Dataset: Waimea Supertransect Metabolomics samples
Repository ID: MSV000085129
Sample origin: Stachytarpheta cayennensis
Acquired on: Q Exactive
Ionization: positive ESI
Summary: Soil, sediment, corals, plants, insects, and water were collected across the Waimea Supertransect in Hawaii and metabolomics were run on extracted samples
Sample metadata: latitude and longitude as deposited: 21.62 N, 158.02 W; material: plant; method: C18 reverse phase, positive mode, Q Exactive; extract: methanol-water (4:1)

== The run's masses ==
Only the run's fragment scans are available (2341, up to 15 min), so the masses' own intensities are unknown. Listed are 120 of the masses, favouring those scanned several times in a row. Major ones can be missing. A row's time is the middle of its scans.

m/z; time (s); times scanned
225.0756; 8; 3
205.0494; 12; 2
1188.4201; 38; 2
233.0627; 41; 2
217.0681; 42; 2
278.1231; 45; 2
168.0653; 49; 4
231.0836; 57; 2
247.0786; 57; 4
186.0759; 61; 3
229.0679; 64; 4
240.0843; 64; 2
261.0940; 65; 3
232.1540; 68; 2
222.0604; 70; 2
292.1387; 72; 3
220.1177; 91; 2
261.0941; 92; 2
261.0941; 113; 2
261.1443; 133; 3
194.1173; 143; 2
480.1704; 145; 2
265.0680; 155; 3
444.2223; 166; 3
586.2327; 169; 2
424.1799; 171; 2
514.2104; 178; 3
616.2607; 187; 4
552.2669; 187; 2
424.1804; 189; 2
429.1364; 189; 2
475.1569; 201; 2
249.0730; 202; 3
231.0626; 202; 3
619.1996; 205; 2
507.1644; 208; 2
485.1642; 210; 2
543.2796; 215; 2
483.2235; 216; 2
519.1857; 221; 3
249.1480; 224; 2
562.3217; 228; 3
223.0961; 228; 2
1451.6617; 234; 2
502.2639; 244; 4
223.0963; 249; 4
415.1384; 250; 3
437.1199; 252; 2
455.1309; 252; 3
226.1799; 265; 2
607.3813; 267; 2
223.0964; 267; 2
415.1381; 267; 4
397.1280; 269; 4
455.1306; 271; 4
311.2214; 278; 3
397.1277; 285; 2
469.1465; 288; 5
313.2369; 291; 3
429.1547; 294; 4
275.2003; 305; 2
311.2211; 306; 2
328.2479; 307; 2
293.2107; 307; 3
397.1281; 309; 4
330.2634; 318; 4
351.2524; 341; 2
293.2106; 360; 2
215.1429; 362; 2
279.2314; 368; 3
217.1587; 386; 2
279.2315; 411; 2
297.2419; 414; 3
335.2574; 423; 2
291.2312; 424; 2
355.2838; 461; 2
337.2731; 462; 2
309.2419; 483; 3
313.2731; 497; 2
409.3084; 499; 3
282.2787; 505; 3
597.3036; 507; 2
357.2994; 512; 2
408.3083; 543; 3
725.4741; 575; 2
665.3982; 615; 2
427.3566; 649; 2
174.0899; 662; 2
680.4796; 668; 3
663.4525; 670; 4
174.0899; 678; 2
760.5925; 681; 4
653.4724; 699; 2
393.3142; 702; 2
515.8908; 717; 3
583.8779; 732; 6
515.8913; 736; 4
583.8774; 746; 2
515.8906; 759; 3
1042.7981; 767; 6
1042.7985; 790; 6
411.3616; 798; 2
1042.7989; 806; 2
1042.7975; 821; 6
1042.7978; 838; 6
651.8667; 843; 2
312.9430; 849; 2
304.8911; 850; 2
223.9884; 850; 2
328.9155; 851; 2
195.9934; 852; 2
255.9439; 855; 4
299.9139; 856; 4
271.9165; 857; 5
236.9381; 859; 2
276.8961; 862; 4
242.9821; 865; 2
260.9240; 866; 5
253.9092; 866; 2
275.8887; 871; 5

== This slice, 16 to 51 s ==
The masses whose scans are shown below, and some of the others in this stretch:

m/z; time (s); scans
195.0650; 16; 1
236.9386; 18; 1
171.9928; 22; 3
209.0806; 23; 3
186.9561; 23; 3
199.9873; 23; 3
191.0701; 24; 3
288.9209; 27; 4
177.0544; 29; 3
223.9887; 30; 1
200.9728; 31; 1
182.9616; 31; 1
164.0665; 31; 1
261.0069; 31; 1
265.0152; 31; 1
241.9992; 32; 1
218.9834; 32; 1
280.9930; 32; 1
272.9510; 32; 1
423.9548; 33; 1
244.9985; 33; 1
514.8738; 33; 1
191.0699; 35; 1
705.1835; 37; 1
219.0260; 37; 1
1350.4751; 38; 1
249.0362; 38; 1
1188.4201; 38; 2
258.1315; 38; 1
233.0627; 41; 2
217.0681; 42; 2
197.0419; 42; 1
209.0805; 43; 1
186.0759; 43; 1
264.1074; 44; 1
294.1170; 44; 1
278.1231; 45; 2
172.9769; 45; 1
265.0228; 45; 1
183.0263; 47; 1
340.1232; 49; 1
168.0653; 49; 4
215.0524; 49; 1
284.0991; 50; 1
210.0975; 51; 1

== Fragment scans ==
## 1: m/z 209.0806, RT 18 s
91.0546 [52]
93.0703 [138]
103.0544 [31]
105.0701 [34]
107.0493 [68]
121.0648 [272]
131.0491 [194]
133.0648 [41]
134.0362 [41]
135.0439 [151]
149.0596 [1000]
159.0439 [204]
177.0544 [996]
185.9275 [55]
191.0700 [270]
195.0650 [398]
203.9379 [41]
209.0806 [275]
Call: Composition C11H13O4+; not identified further.
Annotated peaks:
m/z 209.0806 C11H13O4+ precursor
m/z 195.0650 C10H11O4+ (loss of CH2)
m/z 191.0700 C11H11O3+ (loss of H2O)
m/z 177.0544 C10H9O3+ (loss of CH4O)
m/z 159.0439 C10H7O2+
m/z 149.0596 C9H9O2+ (loss of C2H4O2)
m/z 135.0439 C8H7O2+ (loss of C3H6O2)
m/z 133.0648 C9H9O+ (loss of C2H4O3)
m/z 131.0491 C9H7O+ (loss of C2H6O3)
m/z 121.0648 C8H9O+ (loss of C3H4O3)
m/z 107.0493 C7H7O+
m/z 93.0703 C7H9+
m/z 91.0546 C7H7+

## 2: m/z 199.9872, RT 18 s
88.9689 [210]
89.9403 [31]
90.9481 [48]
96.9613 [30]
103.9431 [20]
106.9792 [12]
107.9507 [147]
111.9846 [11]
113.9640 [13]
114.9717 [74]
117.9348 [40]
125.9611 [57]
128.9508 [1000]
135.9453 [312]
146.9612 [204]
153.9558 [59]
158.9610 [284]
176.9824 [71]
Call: Likely inorganic or metal-containing ion.

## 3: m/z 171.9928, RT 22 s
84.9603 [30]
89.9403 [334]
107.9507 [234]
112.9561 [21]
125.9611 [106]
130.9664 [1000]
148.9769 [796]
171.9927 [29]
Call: Likely inorganic or metal-containing ion.

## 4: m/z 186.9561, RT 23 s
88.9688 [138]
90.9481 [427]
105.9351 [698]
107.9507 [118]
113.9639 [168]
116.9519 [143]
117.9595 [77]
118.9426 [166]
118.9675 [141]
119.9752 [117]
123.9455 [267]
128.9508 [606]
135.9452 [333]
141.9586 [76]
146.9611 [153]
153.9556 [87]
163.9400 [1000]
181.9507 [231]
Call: Likely inorganic or metal-containing ion.

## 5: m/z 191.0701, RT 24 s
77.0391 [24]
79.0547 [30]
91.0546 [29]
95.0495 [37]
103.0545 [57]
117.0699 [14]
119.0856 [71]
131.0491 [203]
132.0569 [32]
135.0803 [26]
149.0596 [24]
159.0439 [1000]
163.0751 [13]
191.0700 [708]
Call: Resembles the [M+H-H2O]+ spectrum of Sinapyl alcohol (COc1cc(C=CCO)cc(OC)c1O, m/z 193.0859); the precursor differs by -H2. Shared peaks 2, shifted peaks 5. That gives C11H11O3+. The link is tentative.
Annotated peaks:
m/z 191.0700 C11H11O3+ precursor
m/z 163.0751 C10H11O2+ (loss of CO)
m/z 159.0439 C10H7O2+ (loss of CH4O)
m/z 149.0596 C9H9O2+ (loss of C2H2O)
m/z 135.0803 C9H11O+ (loss of C2O2)
m/z 131.0491 C9H7O+ (loss of C2H4O2)
m/z 119.0856 C9H11+ (loss of C2O3)
m/z 117.0699 C9H9+ (loss of C2H2O3)
m/z 103.0545 C8H7+ (loss of C3H4O3)
m/z 95.0495 C6H7O+ (loss of C5H4O2)
m/z 91.0546 C7H7+
m/z 79.0547 C6H7+
m/z 77.0391 C6H5+

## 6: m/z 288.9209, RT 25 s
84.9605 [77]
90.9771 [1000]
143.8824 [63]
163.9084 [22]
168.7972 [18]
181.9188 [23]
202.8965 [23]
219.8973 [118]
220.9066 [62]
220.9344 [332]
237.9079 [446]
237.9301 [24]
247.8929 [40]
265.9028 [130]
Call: Likely inorganic or metal-containing ion.

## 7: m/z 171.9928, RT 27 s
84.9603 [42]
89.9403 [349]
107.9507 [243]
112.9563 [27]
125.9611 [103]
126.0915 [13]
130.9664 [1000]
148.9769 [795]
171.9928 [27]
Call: Likely inorganic or metal-containing ion.

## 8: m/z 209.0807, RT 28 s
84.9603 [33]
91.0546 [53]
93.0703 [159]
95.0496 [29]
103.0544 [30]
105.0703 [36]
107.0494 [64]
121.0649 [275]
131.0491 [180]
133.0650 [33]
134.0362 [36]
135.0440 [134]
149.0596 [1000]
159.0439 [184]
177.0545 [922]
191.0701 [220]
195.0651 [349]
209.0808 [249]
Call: Composition C11H13O4+; not identified further.
Annotated peaks:
m/z 209.0808 C11H13O4+ precursor
m/z 195.0651 C10H11O4+ (loss of CH2)
m/z 191.0701 C11H11O3+ (loss of H2O)
m/z 177.0545 C10H9O3+ (loss of CH4O)
m/z 159.0439 C10H7O2+
m/z 149.0596 C9H9O2+ (loss of C2H4O2)
m/z 135.0440 C8H7O2+ (loss of C3H6O2)
m/z 131.0491 C9H7O+ (loss of C2H6O3)
m/z 121.0649 C8H9O+ (loss of C3H4O3)
m/z 107.0494 C7H7O+
m/z 93.0703 C7H9+
m/z 91.0546 C7H7+

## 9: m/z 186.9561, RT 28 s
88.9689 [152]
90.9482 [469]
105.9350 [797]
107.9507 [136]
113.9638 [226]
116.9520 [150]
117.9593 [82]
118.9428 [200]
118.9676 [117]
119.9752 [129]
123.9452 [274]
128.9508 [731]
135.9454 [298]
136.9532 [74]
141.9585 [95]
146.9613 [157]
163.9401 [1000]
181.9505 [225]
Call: Likely inorganic or metal-containing ion.

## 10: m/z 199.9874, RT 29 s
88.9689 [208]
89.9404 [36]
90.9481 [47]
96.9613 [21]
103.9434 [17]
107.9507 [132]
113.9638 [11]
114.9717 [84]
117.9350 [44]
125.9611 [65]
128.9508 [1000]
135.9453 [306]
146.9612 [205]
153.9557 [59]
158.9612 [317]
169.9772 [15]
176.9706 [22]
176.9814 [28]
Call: Likely inorganic or metal-containing ion.

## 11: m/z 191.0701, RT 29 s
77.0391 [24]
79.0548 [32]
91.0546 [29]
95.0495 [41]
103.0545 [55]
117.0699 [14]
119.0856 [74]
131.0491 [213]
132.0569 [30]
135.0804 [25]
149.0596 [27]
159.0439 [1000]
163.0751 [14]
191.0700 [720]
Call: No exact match. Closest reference: Sinapyl alcohol, COc1cc(C=CCO)cc(OC)c1O ([M+H-H2O]+ 193.0859), shifted by -2.0157 (-H2). (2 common, 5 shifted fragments) Ion formula C11H11O3+. The scaffold is a hypothesis.
Annotated peaks:
m/z 191.0700 C11H11O3+ precursor
m/z 163.0751 C10H11O2+ (loss of CO)
m/z 159.0439 C10H7O2+ (loss of CH4O)
m/z 149.0596 C9H9O2+ (loss of C2H2O)
m/z 135.0804 C9H11O+ (loss of C2O2)
m/z 131.0491 C9H7O+ (loss of C2H4O2)
m/z 119.0856 C9H11+ (loss of C2O3)
m/z 117.0699 C9H9+ (loss of C2H2O3)
m/z 103.0545 C8H7+ (loss of C3H4O3)
m/z 95.0495 C6H7O+ (loss of C5H4O2)
m/z 91.0546 C7H7+
m/z 79.0548 C6H7+
m/z 77.0391 C6H5+

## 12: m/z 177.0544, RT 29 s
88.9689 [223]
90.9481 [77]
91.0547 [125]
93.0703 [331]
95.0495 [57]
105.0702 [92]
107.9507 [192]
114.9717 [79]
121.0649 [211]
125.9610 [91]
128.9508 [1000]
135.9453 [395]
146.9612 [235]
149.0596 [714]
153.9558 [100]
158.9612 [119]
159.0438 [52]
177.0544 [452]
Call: Tentative composition C10H9O3+. Some main peaks are unassigned, so the spectrum may be mixed.

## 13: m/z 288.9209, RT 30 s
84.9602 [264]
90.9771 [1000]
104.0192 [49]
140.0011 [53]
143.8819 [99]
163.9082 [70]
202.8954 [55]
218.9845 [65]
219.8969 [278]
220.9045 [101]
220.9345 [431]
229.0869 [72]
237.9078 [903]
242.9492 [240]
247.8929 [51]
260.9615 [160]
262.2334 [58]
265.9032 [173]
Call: Likely inorganic or metal-containing ion.

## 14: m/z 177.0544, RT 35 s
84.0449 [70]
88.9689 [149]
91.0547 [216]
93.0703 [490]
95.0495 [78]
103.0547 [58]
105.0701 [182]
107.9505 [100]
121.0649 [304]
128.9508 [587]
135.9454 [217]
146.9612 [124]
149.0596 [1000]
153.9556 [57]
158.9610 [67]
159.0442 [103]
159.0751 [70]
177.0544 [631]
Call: Tentative composition C10H9O3+.
Annotated peaks:
m/z 177.0544 C10H9O3+ precursor
m/z 159.0442 C10H7O2+ (loss of H2O)
m/z 149.0596 C9H9O2+ (loss of CO)
m/z 121.0649 C8H9O+ (loss of C2O2)
m/z 105.0701 C8H9+ (loss of C2O3)
m/z 103.0547 C8H7+ (loss of C2H2O3)
m/z 95.0495 C6H7O+ (loss of C4H2O2)
m/z 93.0703 C7H9+ (loss of C3O3)
m/z 91.0547 C7H7+ (loss of C3H2O3)

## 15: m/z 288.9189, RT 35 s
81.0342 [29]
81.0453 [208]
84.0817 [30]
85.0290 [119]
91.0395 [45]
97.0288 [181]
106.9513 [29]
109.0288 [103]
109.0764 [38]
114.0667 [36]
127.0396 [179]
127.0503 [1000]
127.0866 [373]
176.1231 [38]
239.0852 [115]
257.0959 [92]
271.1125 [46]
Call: Likely inorganic or metal-containing ion. A better scan would help confirm this.

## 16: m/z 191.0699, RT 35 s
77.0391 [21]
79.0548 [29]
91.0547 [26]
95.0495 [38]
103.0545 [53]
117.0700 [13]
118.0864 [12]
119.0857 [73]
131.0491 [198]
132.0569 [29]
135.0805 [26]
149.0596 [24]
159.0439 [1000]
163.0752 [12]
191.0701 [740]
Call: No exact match. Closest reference: Sinapyl alcohol, COc1cc(C=CCO)cc(OC)c1O ([M+H-H2O]+ 193.0859), shifted by -2.0157 (-H2). 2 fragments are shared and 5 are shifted. That gives C11H11O3+. Treat the relationship as a lead only.
Annotated peaks:
m/z 191.0701 C11H11O3+ precursor
m/z 163.0752 C10H11O2+ (loss of CO)
m/z 159.0439 C10H7O2+ (loss of CH4O)
m/z 149.0596 C9H9O2+ (loss of C2H2O)
m/z 135.0805 C9H11O+ (loss of C2O2)
m/z 131.0491 C9H7O+ (loss of C2H4O2)
m/z 119.0857 C9H11+ (loss of C2O3)
m/z 117.0700 C9H9+ (loss of C2H2O3)
m/z 103.0545 C8H7+ (loss of C3H4O3)
m/z 95.0495 C6H7O+ (loss of C5H4O2)
m/z 91.0547 C7H7+
m/z 79.0548 C6H7+
m/z 77.0391 C6H5+

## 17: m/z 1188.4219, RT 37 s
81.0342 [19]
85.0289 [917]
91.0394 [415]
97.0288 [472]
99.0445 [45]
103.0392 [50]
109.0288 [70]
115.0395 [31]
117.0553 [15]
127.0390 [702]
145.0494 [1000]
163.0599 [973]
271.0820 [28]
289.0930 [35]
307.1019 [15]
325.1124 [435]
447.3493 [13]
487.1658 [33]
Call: By mass alone: 127.0390 C6H7O3+, 109.0288 C6H5O2+, 103.0392 C4H7O3+, 97.0288 C5H5O2+, 91.0394 C3H7O3+, 85.0289 C4H5O2+.

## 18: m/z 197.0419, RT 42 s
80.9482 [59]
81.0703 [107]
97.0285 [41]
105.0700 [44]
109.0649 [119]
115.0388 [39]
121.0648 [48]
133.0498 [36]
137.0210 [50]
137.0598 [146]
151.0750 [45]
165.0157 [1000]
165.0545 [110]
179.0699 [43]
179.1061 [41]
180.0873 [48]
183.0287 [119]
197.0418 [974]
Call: Likely formula C7H10O5 ([M+Na]+, ion C7H10NaO5+).
Annotated peaks:
m/z 197.0418 C7H10NaO5+ precursor
m/z 165.0157 C6H6NaO4+ (loss of CH4O)
m/z 137.0210 C5H6NaO3+ (loss of C2H4O2)
m/z 97.0285 C5H5O2+

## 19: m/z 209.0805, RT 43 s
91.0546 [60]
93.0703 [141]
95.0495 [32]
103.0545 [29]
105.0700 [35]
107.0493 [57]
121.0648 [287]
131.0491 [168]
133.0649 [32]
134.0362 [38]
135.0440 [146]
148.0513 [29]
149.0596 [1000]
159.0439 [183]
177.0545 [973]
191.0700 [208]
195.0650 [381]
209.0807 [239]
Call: Composition C11H13O4+; not identified further.
Annotated peaks:
m/z 209.0807 C11H13O4+ precursor
m/z 195.0650 C10H11O4+ (loss of CH2)
m/z 191.0700 C11H11O3+ (loss of H2O)
m/z 177.0545 C10H9O3+ (loss of CH4O)
m/z 159.0439 C10H7O2+
m/z 149.0596 C9H9O2+ (loss of C2H4O2)
m/z 135.0440 C8H7O2+ (loss of C3H6O2)
m/z 131.0491 C9H7O+ (loss of C2H6O3)
m/z 121.0648 C8H9O+ (loss of C3H4O3)
m/z 107.0493 C7H7O+
m/z 93.0703 C7H9+
m/z 91.0546 C7H7+

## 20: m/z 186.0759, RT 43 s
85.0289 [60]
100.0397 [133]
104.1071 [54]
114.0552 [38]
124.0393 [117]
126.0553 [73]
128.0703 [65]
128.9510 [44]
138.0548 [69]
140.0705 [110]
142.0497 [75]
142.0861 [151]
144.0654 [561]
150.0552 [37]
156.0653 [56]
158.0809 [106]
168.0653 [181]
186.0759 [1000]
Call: Composition C8H12NO4+; not identified further.
Annotated peaks:
m/z 186.0759 C8H12NO4+ precursor
m/z 168.0653 C8H10NO3+ (loss of H2O)
m/z 158.0809 C7H12NO3+ (loss of CO)
m/z 156.0653 C7H10NO3+ (loss of CH2O)
m/z 150.0552 C8H8NO2+ (loss of 2 H2O)
m/z 144.0654 C6H10NO3+ (loss of C2H2O)
m/z 142.0861 C7H12NO2+ (loss of CO2)
m/z 142.0497 C6H8NO3+ (loss of C2H4O)
m/z 140.0705 C7H10NO2+ (loss of CH2O2)
m/z 138.0548 C7H8NO2+ (loss of CH4O2)
m/z 128.0703 C6H10NO2+ (loss of C2H2O2)
m/z 126.0553 C6H8NO2+ (loss of C2H4O2)
m/z 124.0393 C6H6NO2+ (loss of C2H6O2)
m/z 114.0552 C5H8NO2+ (loss of C3H4O2)
m/z 100.0397 C4H6NO2+ (loss of C4H6O2)
m/z 85.0289 C4H5O2+

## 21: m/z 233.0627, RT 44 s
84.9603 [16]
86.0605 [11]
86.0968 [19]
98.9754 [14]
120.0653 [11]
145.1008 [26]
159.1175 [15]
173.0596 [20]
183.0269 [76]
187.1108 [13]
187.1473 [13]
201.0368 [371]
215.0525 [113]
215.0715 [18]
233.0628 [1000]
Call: Composition C7H14NaO7+; not identified further. Another ion of the same compound would help confirm this.
Annotated peaks:
m/z 233.0628 C7H14NaO7+ precursor
m/z 215.0525 C7H12NaO6+ (loss of H2O)
m/z 201.0368 C6H10NaO6+ (loss of CH4O)

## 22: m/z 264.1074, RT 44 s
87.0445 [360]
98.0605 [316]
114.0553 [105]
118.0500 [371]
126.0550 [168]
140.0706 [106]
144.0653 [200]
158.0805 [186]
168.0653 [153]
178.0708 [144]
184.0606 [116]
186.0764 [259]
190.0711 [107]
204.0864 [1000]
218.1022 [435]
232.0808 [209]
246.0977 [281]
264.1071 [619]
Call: Composition C10H18NO7+; not identified further. Class: Carboxylic acids and derivatives.
Annotated peaks:
m/z 264.1071 C10H18NO7+ precursor
m/z 246.0977 C10H16NO6+ (loss of H2O)
m/z 218.1022 C9H16NO5+ (loss of CH2O2)
m/z 204.0864 C8H14NO5+ (loss of C2H4O2)
m/z 190.0711 C7H12NO5+ (loss of C3H6O2)
m/z 186.0764 C8H12NO4+ (loss of C2H6O3)
m/z 184.0606 C8H10NO4+
m/z 178.0708 C6H12NO5+ (loss of C4H6O2)
m/z 168.0653 C8H10NO3+
m/z 158.0805 C7H12NO3+
m/z 144.0653 C6H10NO3+
m/z 140.0706 C7H10NO2+
m/z 126.0550 C6H8NO2+
m/z 118.0500 C4H8NO3+
m/z 114.0553 C5H8NO2+
m/z 98.0605 C5H8NO+
m/z 87.0445 C4H7O2+

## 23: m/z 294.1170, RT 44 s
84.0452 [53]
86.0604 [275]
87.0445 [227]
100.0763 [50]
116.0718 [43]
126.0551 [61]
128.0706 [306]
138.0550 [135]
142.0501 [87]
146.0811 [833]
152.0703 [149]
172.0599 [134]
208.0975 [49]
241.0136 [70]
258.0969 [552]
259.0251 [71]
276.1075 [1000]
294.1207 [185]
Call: Precursor loses H2O to 276.1075, 2 H2O to 258.0969. By mass alone: 146.0811 C6H12NO3+, 142.0501 C6H8NO3+, 138.0550 C7H8NO2+, 128.0706 C6H10NO2+, 126.0551 C6H8NO2+, 87.0445 C4H7O2+, 86.0604 C4H8NO+.

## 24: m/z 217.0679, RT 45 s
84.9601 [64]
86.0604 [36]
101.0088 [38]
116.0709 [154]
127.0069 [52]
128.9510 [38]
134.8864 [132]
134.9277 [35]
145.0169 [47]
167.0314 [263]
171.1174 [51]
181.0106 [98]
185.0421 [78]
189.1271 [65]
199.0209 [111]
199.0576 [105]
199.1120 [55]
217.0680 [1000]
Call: Likely formula C7H14O6 ([M+Na]+, ion C7H14NaO6+).

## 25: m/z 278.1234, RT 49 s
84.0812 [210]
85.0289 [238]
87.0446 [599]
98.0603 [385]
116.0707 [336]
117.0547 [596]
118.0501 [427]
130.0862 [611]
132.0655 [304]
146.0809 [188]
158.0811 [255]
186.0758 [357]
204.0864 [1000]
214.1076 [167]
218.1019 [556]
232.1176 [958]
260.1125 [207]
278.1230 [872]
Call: Likely formula C11H19NO7 ([M+H]+, ion C11H20NO7+).
Annotated peaks:
m/z 278.1230 C11H20NO7+ precursor
m/z 260.1125 C11H18NO6+ (loss of H2O)
m/z 232.1176 C10H18NO5+ (loss of CH2O2)
m/z 218.1019 C9H16NO5+ (loss of C2H4O2)
m/z 214.1076 C10H16NO4+ (loss of CH2O2 + H2O)
m/z 204.0864 C8H14NO5+ (loss of C3H6O2)
m/z 186.0758 C8H12NO4+ (loss of C3H8O3)
m/z 158.0811 C7H12NO3+
m/z 146.0809 C6H12NO3+
m/z 132.0655 C5H10NO3+
m/z 130.0862 C6H12NO2+
m/z 118.0501 C4H8NO3+
m/z 117.0547 C5H9O3+
m/z 116.0707 C5H10NO2+
m/z 98.0603 C5H8NO+
m/z 87.0446 C4H7O2+
m/z 85.0289 C4H5O2+
m/z 84.0812 C5H10N+

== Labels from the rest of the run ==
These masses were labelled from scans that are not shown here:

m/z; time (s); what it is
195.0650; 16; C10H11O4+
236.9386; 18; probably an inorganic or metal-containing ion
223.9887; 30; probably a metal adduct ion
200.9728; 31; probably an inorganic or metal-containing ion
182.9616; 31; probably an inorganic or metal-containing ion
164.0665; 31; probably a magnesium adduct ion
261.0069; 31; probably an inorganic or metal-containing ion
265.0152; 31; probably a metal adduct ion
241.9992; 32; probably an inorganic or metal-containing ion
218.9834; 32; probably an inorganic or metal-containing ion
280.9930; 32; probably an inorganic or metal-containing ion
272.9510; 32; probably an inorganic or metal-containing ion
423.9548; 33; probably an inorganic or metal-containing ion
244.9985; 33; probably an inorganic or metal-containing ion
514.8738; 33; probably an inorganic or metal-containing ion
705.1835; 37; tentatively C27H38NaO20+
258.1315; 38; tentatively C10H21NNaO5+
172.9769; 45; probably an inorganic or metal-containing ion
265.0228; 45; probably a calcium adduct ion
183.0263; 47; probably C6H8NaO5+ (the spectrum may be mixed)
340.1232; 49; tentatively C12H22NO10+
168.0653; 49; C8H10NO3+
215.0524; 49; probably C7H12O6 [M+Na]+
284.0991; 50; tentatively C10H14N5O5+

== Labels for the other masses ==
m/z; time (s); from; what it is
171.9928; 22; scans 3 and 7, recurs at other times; probably an inorganic or metal-containing ion (perhaps background, or a peak's tail)
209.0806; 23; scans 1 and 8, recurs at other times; C11H13O4+ (perhaps background, or a peak's tail)
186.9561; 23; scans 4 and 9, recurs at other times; probably an inorganic or metal-containing ion (perhaps background, or a peak's tail)
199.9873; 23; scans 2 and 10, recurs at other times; probably an inorganic or metal-containing ion (perhaps background, or a peak's tail)
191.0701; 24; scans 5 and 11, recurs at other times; C11H11O3+ (perhaps background, or a peak's tail)
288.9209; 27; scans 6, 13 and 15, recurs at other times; probably an inorganic or metal-containing ion (perhaps background, or a peak's tail)
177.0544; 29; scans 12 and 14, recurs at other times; tentatively C10H9O3+ (the spectrum may be mixed) (perhaps background, or a peak's tail)
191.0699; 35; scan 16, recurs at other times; C11H11O3+ (perhaps background, or a peak's tail)
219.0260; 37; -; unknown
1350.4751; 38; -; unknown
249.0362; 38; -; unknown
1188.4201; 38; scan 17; unknown
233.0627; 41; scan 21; probably C7H14NaO7+
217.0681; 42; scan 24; probably C7H14O6 [M+Na]+
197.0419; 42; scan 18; probably C7H10O5 [M+Na]+
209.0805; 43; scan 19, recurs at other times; C11H13O4+ (perhaps background, or a peak's tail)
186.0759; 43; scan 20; C8H12NO4+
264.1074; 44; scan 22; C10H18NO7+
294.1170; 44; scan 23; unknown
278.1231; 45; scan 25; probably C11H19NO7 [M+H]+
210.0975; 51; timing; probably [M+NH4]+ of the molecule that gives 215.0524 (C7H12O6)

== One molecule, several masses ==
- At 49 s, 2 masses probably come from one molecule, C7H12O6: 215.0524 [M+Na]+ and 210.0975 [M+NH4]+.